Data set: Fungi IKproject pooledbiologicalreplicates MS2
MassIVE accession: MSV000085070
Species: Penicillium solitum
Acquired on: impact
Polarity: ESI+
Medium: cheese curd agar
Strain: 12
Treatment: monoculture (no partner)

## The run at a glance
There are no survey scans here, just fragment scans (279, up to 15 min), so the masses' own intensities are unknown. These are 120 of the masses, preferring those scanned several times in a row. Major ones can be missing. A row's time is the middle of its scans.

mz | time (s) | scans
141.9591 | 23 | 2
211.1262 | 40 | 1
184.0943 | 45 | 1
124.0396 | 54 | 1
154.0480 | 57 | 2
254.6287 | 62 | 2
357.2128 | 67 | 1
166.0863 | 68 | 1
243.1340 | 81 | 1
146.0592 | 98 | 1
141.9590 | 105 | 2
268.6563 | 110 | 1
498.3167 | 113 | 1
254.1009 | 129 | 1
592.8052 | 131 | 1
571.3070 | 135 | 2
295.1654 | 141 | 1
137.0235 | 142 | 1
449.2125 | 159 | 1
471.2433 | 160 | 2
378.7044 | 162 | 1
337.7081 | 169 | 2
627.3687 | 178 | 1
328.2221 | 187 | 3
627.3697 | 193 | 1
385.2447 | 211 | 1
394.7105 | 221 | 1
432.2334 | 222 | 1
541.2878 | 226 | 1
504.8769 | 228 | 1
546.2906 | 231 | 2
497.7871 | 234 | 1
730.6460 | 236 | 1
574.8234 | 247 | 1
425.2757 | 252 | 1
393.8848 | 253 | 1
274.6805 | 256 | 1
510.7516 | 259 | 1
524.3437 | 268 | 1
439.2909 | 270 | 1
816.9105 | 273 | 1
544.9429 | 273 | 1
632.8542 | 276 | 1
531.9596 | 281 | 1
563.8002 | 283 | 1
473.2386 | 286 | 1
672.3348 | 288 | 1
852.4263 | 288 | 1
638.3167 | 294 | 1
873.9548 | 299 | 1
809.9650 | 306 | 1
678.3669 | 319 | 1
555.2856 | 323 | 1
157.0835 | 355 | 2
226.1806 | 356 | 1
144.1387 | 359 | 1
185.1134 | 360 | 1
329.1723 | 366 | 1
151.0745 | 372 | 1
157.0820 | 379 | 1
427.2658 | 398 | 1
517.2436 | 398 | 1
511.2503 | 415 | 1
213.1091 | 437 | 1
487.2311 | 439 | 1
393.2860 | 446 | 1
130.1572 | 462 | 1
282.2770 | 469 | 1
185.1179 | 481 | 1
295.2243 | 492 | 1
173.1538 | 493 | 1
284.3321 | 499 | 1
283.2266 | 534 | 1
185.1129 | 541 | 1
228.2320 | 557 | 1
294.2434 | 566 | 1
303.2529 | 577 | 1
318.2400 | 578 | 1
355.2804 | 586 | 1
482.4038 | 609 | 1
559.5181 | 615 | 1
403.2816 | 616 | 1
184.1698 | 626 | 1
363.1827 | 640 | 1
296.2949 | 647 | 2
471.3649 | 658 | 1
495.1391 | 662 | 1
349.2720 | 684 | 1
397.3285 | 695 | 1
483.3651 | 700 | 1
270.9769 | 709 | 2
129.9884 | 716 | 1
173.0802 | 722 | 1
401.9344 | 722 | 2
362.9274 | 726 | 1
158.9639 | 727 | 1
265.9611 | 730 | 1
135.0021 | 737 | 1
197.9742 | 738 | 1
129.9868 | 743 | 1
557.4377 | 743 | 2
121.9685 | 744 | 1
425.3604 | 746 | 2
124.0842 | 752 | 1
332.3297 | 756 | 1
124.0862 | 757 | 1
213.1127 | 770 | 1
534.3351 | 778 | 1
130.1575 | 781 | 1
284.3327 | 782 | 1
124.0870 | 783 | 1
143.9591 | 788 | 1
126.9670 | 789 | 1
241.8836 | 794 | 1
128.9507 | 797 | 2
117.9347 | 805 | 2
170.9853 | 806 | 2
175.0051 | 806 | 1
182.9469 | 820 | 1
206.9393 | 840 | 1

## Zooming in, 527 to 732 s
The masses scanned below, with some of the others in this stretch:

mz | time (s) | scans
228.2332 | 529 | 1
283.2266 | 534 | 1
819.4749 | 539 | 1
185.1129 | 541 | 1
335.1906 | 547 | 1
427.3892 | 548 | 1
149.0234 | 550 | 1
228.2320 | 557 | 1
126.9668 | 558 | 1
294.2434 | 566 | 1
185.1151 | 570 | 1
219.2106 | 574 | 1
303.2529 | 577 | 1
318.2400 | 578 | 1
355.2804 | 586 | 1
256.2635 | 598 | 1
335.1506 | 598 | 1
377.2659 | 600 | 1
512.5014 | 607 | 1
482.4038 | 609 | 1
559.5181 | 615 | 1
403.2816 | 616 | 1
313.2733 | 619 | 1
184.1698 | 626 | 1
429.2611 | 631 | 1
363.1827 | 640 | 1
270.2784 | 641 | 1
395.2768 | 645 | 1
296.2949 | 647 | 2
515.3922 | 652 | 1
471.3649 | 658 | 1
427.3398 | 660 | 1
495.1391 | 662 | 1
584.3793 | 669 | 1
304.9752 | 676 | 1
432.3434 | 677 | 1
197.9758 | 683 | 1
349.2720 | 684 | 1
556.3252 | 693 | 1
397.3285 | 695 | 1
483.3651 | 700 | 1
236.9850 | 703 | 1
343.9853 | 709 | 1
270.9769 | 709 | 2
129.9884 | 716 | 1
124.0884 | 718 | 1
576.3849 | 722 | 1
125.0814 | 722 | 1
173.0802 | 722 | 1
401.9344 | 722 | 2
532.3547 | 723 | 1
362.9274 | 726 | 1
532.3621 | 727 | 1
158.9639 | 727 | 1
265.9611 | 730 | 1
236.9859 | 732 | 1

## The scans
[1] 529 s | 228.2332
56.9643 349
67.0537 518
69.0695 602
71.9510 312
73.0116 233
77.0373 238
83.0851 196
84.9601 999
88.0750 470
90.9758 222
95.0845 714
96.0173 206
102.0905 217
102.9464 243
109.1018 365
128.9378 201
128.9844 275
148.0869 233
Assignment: By mass alone: 88.0750 C4H10NO+, 83.0851 C6H11+, 69.0695 C5H9+. Formula: undetermined. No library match.

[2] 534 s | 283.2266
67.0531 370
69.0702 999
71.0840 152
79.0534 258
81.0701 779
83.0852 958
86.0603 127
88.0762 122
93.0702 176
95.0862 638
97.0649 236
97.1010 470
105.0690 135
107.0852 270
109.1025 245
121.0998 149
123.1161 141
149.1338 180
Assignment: Assigned product ions: 83.0852 C6H11+, 69.0702 C5H9+. Ion formula probably C17H31O3+. (p = 0.83).
Candidates for C17H30O3 [M+H]+, with the chance of each:
- CCOC(=O)C1OC1(C)CCCC(C)CCC=C(C)C (8%)
- not listed (92%)

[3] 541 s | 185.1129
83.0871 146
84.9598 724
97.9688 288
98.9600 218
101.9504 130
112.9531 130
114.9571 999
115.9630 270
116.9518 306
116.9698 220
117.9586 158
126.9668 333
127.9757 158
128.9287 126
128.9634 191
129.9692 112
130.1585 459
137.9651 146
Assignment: By mass alone: 83.0871 C6H11+. Formula: undetermined. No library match.

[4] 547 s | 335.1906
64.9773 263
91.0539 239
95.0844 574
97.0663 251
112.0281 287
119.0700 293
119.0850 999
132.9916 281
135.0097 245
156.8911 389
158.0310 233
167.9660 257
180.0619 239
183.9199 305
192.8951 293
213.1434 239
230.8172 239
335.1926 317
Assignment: By mass alone: 119.0700 C5H11O3+, 97.0663 C6H9O+. Formula: undetermined. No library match.

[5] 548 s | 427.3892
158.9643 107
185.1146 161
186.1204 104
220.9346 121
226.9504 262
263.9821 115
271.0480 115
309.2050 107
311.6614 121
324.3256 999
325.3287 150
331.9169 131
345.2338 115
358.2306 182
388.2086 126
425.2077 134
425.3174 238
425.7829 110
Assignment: Ion formula probably C25H51N2O3+. The call may need more than this one scan. Some main peaks are unassigned, so the spectrum may be mixed.

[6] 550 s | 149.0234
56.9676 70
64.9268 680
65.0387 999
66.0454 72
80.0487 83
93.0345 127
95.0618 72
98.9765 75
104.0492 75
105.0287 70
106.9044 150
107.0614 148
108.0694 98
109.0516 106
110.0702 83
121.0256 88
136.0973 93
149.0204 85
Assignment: The ion is C8H5O3+. (p = 0.99)

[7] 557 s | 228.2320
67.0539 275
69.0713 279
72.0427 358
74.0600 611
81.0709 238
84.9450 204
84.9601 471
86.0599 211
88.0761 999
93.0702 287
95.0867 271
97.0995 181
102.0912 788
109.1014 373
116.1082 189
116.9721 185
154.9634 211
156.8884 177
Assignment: Fragment formulas: 109.1014 C8H13+, 102.0912 C5H12NO+, 93.0702 C7H9+, 88.0761 C4H10NO+, 74.0600 C3H8NO+, 69.0713 C5H9+. Tentatively Tetradecanamide, CCCCCCCCCCCCCC(N)=O or a related isomer (C14H29NO, [M+H]+). Some main peaks are unassigned, so the spectrum may be mixed.

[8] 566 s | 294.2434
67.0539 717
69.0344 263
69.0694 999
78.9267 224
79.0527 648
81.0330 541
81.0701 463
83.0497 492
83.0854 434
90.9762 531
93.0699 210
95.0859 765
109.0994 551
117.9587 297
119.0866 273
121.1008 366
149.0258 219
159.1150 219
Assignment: Peaks explained: 95.0859 C7H11+, 83.0497 C5H7O+, 81.0701 C6H9+, 81.0330 C5H5O+, 69.0694 C5H9+, 67.0539 C5H7+. The ion is C18H32NO2+. (p = 0.93)

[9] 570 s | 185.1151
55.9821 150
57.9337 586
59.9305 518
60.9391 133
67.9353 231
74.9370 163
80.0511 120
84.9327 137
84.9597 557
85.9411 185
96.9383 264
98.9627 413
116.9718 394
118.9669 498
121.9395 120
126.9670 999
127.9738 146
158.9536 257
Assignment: Formula: undetermined. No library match.

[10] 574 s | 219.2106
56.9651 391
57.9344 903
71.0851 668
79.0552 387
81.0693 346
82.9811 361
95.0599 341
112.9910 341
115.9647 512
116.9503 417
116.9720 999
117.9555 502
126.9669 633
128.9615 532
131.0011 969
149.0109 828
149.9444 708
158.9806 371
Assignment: Ion formula probably C16H27+. The call may need more than this one scan. Some main peaks are unassigned, so the spectrum may be mixed.

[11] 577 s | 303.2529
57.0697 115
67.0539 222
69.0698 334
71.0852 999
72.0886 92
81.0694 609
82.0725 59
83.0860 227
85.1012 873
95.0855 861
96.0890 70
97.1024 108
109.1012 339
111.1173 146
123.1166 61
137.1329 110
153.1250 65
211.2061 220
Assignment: Likely formula C17H34O4 ([M+H]+, ion C17H35O4+). (p = 0.95) Likely class: Glycerolipids.

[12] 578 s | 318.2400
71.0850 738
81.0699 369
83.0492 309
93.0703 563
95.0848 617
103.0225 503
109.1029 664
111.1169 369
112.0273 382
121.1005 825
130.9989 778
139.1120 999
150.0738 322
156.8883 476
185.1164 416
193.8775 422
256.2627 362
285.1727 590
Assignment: By mass alone: 111.1169 C8H15+, 93.0703 C7H9+, 81.0699 C6H9+, 71.0850 C5H11+. Formula: undetermined. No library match.

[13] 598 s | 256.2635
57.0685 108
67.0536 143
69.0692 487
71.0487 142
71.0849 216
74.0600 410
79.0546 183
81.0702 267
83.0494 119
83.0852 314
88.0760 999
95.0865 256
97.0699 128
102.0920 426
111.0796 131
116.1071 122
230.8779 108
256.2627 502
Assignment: Likely formula C16H33NO ([M+H]+, ion C16H34NO+). (p = 1.00)

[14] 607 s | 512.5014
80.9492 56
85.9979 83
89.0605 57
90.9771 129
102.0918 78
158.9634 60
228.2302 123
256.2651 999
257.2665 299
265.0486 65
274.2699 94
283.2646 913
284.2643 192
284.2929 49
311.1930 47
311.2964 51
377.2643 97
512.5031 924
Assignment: By mass alone: 89.0605 C4H9O2+. Tentative formulas, best first: C32H66NO3+, score 0.29. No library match.

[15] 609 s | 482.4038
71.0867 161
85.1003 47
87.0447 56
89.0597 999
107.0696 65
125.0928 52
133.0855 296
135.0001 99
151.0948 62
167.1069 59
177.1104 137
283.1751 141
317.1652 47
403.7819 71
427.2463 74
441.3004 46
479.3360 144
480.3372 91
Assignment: Ion formula probably C25H56NO7+. The call may need more than this one scan. (p = 0.61).
Candidates for C25H52O7 [M+NH4]+, with the chance of each:
- CCCCCCCCCCCCCOCCOCCOCCOCCOCCOCCO (14%)
- CCCCCCCCCCCC(C)OCCOCCOCCOCCOCCOCCO (in silico) (3%)
- not listed (83%)

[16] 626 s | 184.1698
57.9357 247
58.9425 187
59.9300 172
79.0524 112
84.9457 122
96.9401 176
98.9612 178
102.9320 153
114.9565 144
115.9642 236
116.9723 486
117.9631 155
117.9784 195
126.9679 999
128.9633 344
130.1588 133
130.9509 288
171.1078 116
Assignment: Ion formula probably C11H22NO+. Some main peaks are unassigned, so the spectrum may be mixed.

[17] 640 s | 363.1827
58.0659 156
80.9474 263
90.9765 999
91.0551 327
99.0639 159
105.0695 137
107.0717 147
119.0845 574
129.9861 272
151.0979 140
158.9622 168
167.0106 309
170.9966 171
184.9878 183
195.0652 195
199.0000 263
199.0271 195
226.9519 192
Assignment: By mass alone: 91.0551 C7H7+, 58.0659 C3H8N+. Commonly read as 91.0551 (benzyl or tropylium), though other structures fit. Formula: undetermined. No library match.

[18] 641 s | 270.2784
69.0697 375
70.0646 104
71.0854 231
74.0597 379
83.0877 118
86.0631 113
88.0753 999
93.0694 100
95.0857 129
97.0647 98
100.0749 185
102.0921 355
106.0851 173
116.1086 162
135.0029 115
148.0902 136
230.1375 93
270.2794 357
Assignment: Assigned ions: 88.0753 C4H10NO+, 74.0597 C3H8NO+. Likely formula C17H35NO ([M+H]+, ion C17H36NO+). (p = 0.92).
Candidates for C17H35NO [M+H]+, with the chance of each:
- Heptadecanamide, CCCCCCCCCCCCCCCCC(N)=O (12%)
- not listed (88%)

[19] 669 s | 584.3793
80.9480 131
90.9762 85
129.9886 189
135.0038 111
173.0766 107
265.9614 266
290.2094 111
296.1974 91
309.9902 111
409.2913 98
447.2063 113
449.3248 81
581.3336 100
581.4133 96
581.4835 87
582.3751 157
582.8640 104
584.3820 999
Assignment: Formula: undetermined. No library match.

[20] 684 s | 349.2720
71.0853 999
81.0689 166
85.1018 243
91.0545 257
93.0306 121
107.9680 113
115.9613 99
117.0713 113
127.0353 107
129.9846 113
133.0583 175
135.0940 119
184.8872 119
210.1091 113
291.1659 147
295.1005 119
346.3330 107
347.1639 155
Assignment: Ion formula probably C22H37O3+. This scan alone may not settle the call. (p = 0.84)

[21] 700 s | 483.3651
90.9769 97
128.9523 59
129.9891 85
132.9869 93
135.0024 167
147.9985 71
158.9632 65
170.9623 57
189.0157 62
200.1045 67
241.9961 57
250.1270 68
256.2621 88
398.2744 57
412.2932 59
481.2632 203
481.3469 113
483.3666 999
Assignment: Formula: undetermined. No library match.

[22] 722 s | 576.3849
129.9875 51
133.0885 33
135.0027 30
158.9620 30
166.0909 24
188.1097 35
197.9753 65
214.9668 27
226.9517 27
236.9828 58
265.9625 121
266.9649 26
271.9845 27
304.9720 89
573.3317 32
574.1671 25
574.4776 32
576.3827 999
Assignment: Formula: undetermined. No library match.

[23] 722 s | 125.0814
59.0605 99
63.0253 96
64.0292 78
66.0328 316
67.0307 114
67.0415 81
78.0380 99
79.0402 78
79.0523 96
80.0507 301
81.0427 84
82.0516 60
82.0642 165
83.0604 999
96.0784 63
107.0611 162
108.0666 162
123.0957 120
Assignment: By mass alone: 83.0604 C4H7N2+, 59.0605 C2H7N2+. Formula: undetermined. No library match.

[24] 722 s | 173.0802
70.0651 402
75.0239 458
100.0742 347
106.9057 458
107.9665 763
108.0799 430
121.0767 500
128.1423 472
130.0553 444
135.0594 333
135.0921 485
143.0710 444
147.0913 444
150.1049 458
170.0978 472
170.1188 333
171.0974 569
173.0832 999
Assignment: Mass differences fit CH2O to 143.0710. By mass alone: 70.0651 C4H8N+. Commonly read as 70.0651 (proline immonium), though other structures fit. Formula: undetermined. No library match.

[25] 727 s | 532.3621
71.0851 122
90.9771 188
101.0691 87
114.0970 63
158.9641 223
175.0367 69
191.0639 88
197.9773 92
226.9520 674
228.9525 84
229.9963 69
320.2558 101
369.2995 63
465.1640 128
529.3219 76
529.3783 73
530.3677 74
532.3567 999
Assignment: By mass alone: 71.0851 C5H11+. Formula: undetermined. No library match.

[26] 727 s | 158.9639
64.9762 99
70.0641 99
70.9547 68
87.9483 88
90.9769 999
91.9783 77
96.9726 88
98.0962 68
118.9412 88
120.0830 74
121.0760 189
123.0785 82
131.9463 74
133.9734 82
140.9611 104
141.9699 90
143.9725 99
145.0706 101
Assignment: Formula: undetermined. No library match.

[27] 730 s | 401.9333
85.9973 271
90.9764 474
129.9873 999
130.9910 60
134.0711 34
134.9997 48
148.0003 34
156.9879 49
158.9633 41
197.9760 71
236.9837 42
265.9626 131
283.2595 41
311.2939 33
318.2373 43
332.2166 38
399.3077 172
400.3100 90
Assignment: Reads as inorganic or metal-containing ion. (p = 0.80)

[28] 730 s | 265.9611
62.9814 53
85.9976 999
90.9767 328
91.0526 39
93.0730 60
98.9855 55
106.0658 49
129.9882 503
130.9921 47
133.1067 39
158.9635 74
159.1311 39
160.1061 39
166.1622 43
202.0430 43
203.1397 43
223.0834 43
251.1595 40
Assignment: Reads as inorganic or metal-containing ion. (p = 0.80)

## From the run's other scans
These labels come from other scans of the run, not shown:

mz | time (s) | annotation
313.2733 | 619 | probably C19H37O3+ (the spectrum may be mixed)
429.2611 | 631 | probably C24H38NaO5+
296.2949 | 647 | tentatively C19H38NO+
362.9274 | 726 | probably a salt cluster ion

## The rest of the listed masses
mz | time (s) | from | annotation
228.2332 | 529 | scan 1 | unknown
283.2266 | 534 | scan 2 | tentatively C17H31O3+
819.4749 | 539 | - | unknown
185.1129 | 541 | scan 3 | unknown
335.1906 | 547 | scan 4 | unknown
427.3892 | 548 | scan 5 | tentatively C25H51N2O3+ (the spectrum may be mixed)
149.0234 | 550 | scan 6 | C8H5O3+
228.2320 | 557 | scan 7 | tentatively Tetradecanamide or an isomer, C14H29NO [M+H]+ (the spectrum may be mixed), usually a lab contaminant
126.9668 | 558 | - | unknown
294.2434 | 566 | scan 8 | C18H32NO2+
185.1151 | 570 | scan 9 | unknown
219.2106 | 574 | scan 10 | tentatively C16H27+ (the spectrum may be mixed)
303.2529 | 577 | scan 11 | probably C17H34O4 [M+H]+
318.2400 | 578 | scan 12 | unknown
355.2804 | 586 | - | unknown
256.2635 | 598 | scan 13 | probably C16H33NO [M+H]+
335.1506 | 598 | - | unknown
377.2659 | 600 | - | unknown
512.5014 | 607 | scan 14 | unknown
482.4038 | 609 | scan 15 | tentatively C25H56NO7+
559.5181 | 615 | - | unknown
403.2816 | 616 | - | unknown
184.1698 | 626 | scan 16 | tentatively C11H22NO+ (the spectrum may be mixed)
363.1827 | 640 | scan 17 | unknown
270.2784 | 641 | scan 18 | probably C17H35NO [M+H]+
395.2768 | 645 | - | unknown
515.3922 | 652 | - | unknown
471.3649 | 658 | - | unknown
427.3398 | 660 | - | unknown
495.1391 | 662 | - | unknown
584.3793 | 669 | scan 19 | unknown
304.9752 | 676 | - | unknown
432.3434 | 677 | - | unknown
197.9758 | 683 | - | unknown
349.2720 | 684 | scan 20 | tentatively C22H37O3+
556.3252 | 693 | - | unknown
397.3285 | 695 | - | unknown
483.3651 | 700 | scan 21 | unknown
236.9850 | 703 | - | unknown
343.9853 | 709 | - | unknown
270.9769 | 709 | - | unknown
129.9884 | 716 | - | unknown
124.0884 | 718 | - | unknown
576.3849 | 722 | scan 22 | unknown
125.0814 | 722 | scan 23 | unknown
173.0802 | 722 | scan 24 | unknown
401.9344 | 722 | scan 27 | probably an inorganic or metal-containing ion
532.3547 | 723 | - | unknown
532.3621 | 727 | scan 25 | unknown
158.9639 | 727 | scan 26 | unknown
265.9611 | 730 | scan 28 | probably an inorganic or metal-containing ion
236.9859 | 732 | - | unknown